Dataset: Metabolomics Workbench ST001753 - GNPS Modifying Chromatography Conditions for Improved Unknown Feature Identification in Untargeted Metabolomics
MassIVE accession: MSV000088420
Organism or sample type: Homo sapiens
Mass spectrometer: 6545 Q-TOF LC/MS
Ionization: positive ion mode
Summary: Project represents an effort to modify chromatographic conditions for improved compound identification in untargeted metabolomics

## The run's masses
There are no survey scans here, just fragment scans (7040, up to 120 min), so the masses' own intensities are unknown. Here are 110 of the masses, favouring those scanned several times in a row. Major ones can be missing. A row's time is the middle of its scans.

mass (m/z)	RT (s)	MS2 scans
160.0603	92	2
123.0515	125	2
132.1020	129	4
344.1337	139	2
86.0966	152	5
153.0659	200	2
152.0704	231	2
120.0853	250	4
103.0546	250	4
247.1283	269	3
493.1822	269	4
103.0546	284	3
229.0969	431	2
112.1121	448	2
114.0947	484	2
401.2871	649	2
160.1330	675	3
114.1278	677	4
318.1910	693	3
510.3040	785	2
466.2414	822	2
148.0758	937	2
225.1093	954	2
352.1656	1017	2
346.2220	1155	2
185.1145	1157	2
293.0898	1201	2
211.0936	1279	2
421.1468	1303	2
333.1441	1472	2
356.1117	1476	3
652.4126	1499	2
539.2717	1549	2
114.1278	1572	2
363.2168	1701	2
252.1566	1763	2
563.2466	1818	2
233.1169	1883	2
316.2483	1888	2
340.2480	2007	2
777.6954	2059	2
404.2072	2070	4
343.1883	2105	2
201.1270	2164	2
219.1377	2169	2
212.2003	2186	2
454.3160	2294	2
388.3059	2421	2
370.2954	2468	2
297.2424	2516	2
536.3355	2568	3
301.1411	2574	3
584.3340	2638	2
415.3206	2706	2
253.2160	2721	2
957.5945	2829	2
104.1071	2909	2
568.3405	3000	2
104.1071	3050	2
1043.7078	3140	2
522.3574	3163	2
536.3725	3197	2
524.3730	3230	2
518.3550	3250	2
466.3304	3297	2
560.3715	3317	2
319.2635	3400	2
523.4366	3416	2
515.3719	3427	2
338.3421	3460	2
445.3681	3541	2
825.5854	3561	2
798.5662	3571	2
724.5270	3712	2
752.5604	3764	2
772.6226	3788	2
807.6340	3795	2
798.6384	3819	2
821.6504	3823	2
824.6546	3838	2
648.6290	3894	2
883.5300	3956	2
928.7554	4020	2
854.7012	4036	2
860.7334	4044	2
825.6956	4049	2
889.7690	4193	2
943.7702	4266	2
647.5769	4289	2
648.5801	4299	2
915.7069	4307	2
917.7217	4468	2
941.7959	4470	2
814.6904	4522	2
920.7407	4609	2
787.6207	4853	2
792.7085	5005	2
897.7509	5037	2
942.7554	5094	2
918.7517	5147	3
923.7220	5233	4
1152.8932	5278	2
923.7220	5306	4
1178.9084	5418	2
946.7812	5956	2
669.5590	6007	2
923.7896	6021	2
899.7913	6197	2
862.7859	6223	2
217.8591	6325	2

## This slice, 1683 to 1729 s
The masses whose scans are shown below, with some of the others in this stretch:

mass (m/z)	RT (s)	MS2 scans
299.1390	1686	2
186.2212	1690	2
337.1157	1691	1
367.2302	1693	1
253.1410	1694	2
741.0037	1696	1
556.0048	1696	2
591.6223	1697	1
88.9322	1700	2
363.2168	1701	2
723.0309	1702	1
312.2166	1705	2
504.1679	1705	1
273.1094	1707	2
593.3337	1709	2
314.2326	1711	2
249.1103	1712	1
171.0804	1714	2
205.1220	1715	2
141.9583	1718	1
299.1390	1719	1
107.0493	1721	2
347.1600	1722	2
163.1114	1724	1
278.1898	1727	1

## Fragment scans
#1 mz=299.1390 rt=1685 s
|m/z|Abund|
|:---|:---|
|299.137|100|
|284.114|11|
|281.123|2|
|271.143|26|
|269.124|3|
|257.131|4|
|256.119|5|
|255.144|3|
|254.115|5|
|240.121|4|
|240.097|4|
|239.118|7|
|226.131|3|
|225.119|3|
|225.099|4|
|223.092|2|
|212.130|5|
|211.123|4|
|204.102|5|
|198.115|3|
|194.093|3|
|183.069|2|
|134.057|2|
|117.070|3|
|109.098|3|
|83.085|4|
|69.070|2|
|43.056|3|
Peaks explained: 271.143 C16H19N2O2+, 239.118 C15H15N2O+, 211.123 C14H15N2+, 204.102 C12H14NO2+. Composition C17H19N2O3+; not identified further. Confidence 0.93.

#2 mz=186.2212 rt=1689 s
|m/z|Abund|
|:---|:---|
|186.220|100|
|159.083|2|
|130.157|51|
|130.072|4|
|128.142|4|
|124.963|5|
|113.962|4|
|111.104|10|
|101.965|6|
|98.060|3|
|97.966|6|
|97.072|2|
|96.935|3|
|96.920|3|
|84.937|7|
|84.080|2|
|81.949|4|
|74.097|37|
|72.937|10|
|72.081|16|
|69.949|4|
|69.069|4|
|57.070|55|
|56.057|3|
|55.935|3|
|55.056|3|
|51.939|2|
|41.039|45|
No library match. Formula: undetermined. Precursor loses C4H8 to 130.157. Low-mass fragments fit 128.142 C8H18N+, 72.081 C4H10N+, 57.070 C4H9+.

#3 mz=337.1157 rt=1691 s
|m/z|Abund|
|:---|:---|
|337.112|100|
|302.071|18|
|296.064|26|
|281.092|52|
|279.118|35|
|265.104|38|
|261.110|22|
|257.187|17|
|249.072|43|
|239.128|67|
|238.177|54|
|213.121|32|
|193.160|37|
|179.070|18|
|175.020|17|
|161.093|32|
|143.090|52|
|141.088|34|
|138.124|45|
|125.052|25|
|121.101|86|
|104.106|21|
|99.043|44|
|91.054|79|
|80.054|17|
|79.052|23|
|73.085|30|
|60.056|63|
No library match. Formula: undetermined. Low-mass fragments fit 121.101 C9H13+, 91.054 C7H7+. Possible markers: 91.054 (benzyl or tropylium).

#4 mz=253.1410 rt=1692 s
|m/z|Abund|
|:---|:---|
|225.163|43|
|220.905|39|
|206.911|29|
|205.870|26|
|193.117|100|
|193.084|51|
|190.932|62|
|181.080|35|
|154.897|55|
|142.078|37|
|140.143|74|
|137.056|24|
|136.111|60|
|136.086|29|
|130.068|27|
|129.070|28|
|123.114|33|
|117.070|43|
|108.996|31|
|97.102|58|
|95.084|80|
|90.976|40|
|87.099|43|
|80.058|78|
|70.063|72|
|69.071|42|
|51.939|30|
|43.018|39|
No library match. Formula: undetermined. Low-mass fragments fit 136.086 C7H10N3+, 97.102 C7H13+, 43.018 C2H3O+.

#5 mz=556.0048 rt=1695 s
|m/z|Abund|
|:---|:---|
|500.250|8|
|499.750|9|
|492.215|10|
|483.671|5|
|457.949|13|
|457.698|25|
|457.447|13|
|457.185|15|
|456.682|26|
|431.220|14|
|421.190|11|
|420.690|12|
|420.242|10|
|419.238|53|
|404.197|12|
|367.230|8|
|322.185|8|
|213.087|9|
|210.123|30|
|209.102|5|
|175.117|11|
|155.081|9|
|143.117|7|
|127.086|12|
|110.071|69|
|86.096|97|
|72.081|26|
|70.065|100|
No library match. Formula: undetermined. Low-mass fragments fit 110.071 C5H8N3+, 86.096 C5H12N+, 72.081 C4H10N+, 70.065 C4H8N+. Possible markers: 110.071 (histidine immonium), 86.096 (leucine or isoleucine immonium), 70.065 (proline immonium).

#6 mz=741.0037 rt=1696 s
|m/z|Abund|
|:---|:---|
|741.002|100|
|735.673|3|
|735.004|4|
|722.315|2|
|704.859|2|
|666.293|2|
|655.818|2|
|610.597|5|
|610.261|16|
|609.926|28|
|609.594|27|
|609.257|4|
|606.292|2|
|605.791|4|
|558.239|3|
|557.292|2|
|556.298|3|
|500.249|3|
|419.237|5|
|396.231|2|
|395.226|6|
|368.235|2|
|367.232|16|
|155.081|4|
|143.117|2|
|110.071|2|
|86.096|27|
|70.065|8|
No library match. Formula: undetermined. Low-mass fragments fit 110.071 C5H8N3+, 86.096 C5H12N+, 70.065 C4H8N+. Possible markers: 86.096 (leucine or isoleucine immonium), 70.065 (proline immonium).

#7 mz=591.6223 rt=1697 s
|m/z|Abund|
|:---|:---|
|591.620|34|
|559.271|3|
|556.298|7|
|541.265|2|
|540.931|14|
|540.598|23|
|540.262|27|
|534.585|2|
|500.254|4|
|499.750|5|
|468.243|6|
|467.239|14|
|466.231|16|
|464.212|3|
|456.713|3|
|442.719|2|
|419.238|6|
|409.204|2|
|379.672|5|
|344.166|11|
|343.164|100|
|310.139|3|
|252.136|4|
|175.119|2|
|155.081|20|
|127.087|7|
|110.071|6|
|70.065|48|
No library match. Formula: undetermined. Low-mass fragments fit 127.087 C6H11N2O+, 110.071 C5H8N3+, 70.065 C4H8N+. Possible markers: 70.065 (proline immonium).

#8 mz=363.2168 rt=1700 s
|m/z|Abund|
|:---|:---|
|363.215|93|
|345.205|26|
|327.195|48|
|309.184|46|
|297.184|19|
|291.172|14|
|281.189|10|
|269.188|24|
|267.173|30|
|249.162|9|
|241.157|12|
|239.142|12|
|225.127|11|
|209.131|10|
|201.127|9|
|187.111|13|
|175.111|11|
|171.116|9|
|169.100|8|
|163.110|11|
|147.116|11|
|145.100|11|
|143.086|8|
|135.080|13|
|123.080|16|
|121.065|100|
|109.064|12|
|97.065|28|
Losses: H4O2 (two waters) to 327.195. [M+H]+, C21H30O5, CC12CCC(=O)C=C1CCC1C2C(O)CC2(C)C1CCC2(O)C(=O)CO, Hydrocortisone [level 2]

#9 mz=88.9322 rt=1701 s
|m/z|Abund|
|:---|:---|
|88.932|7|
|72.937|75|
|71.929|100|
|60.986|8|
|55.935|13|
Reads as inorganic or metal-containing ion. Confidence 0.80.

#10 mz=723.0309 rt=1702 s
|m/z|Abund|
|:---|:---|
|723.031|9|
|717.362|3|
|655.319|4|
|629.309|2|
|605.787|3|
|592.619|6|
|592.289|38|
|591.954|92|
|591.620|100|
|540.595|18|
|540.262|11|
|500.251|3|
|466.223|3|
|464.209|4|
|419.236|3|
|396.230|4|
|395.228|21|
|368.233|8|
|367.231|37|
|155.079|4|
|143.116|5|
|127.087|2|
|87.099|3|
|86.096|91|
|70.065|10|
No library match. Formula: undetermined. Low-mass fragments fit 86.096 C5H12N+, 70.065 C4H8N+. Possible markers: 86.096 (leucine or isoleucine immonium).

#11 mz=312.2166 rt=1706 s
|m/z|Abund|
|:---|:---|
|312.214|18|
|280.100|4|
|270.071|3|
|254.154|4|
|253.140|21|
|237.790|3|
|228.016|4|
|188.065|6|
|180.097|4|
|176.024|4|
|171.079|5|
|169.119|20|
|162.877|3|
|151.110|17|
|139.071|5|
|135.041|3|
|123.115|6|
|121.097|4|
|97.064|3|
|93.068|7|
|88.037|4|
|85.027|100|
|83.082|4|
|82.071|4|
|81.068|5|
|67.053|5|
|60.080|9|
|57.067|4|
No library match. Formula: undetermined. Low-mass fragments fit 85.027 C4H5O2+, 67.053 C5H7+. Possible markers: 85.027 (the acylcarnitine marker).

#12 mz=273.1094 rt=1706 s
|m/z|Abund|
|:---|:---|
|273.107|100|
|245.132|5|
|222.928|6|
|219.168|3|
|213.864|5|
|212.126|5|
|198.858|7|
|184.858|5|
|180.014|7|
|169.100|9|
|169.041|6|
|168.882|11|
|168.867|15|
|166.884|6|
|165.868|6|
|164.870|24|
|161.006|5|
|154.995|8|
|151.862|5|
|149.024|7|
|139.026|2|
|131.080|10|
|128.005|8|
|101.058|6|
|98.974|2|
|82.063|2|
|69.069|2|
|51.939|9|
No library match. Formula: undetermined. Low-mass fragments fit 169.100 C13H13+, 69.069 C5H9+.

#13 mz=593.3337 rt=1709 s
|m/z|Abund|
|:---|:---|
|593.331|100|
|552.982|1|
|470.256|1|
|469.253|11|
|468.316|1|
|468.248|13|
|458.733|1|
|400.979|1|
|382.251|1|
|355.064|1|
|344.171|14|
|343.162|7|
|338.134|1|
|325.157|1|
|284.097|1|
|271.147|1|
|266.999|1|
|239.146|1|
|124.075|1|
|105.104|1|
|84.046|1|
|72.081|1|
Assigned ions: 468.248 C26H34N3O5+, 382.251 C28H32N+, 325.157 C24H21O+, 72.081 C4H10N+. Ion C33H45N4O6+, likely [M+H]+ of C33H44N4O6; structure open. Confidence 0.72. Class: Tetrapyrroles and derivatives.
Structure candidates for C33H44N4O6 [M+H]+, most likely first: CCC1=C(C)C(Cc2[nH]c(C=C3N=C(CC4NC(=O)C(C)C4CC)C(C)=C3CCC(=O)O)c(CCC(=O)O)c2C)NC1=O (in silico) 19%; something else 81%

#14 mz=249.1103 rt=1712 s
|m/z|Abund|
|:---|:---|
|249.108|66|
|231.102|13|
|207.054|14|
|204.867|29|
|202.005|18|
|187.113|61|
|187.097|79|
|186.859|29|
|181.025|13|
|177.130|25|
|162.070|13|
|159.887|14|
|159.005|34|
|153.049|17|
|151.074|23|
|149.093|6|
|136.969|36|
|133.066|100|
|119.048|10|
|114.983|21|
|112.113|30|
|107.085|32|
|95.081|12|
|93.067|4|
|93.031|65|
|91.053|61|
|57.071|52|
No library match. Formula: undetermined. Low-mass fragments fit 107.085 C8H11+, 91.053 C7H7+. Possible markers: 91.053 (benzyl or tropylium).

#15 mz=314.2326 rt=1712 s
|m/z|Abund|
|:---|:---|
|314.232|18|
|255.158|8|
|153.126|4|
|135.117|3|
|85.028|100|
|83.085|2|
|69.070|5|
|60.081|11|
Fragment formulas: 255.158 C14H23O4+, 85.028 C4H5O2+, 69.070 C5H9+, 60.081 C3H10N+. Composition C17H32NO4+; not identified further. Confidence 1.00. Class: Fatty Acyls.

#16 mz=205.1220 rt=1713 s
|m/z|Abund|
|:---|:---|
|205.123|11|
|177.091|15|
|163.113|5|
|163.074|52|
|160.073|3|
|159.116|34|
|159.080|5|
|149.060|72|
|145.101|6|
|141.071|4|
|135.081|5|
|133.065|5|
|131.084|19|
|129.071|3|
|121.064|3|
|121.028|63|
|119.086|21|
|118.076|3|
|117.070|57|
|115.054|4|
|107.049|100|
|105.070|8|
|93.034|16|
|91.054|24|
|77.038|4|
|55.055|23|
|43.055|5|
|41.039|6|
Fragment formulas: 149.060 C9H9O2+, 121.028 C7H5O2+, 107.049 C7H7O+. Ion C13H17O2+, likely [M+H]+ of C13H16O2; structure open. Confidence 0.73.

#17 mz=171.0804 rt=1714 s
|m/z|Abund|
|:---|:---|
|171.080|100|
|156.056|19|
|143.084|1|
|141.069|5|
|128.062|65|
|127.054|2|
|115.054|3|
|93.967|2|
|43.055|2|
Composition C12H11O+; not identified further. Confidence 1.00.

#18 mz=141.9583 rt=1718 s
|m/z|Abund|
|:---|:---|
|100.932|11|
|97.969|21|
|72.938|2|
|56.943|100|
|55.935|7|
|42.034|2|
Reads as inorganic or metal-containing ion. Confidence 0.80.

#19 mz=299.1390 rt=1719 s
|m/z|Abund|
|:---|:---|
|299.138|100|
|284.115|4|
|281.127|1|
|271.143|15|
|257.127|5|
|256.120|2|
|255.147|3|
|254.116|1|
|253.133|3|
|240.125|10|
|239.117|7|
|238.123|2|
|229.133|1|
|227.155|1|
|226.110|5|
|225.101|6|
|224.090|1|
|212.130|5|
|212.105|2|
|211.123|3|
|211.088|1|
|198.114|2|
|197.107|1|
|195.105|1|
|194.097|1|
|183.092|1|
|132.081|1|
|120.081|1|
Peaks explained: 271.143 C16H19N2O2+, 257.127 C15H17N2O2+, 239.117 C15H15N2O+, 225.101 C14H13N2O+. Best formula C17H18N2O3 as [M+H]+; not identified further.

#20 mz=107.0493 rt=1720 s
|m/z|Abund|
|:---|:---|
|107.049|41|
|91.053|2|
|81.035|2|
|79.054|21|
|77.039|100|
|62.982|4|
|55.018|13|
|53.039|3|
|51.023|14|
Peaks explained: 79.054 C6H7+, 77.039 C6H5+, 55.018 C3H3O+, 51.023 C4H3+. Composition C7H7O+; not identified further. Confidence 1.00.

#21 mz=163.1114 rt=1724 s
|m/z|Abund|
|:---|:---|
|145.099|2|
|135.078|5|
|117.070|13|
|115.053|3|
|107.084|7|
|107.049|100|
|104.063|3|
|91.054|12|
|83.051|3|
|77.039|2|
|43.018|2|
Composition C11H15O+; not identified further. Confidence 1.00.
Structure candidates for C11H16O2 [M+H-H2O]+, most likely first: 1-(4-ethoxyphenyl)propan-1-ol, CCOc1ccc(C(O)CC)cc1 16%; something else 84%

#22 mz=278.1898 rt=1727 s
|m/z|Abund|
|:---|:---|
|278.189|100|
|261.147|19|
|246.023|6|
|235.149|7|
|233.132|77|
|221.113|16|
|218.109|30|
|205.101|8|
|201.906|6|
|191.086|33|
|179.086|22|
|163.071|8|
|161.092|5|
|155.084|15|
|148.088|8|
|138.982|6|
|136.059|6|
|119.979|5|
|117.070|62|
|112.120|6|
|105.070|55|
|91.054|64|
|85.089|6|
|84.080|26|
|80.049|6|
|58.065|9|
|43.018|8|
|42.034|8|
Fragment formulas: 233.132 C18H17+, 191.086 C15H11+, 117.070 C9H9+, 105.070 C8H9+, 91.054 C7H7+, 84.080 C5H10N+. Composition C20H24N+; not identified further. Confidence 1.00. Class: Dibenzocycloheptenes.

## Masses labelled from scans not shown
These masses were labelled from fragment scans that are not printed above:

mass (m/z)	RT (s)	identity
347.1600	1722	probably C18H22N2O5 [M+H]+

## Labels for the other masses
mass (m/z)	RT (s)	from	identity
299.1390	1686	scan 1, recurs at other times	C17H19N2O3+ (perhaps background, or a peak's tail)
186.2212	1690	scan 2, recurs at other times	unassigned (perhaps background, or a peak's tail)
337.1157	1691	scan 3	unassigned
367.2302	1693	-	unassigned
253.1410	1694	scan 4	unassigned
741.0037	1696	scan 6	unassigned
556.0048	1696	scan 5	unassigned
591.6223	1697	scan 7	unassigned
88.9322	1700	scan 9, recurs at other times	probably an inorganic or metal-containing ion (perhaps background, or a peak's tail)
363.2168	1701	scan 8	putatively Hydrocortisone, C21H30O5 [M+H]+
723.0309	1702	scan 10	unassigned
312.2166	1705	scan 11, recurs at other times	unassigned (perhaps background, or a peak's tail)
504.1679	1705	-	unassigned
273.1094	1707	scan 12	unassigned
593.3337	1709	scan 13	probably C33H44N4O6 [M+H]+
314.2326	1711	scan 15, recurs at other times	C17H32NO4+ (perhaps background, or a peak's tail)
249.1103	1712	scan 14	unassigned
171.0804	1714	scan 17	C12H11O+
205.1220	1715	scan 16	probably C13H16O2 [M+H]+
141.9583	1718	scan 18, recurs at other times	probably an inorganic or metal-containing ion (perhaps background, or a peak's tail)
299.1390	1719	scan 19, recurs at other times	probably C17H18N2O3 [M+H]+ (perhaps background, or a peak's tail)
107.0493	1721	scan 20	C7H7O+
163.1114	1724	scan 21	C11H15O+
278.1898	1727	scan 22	C20H24N+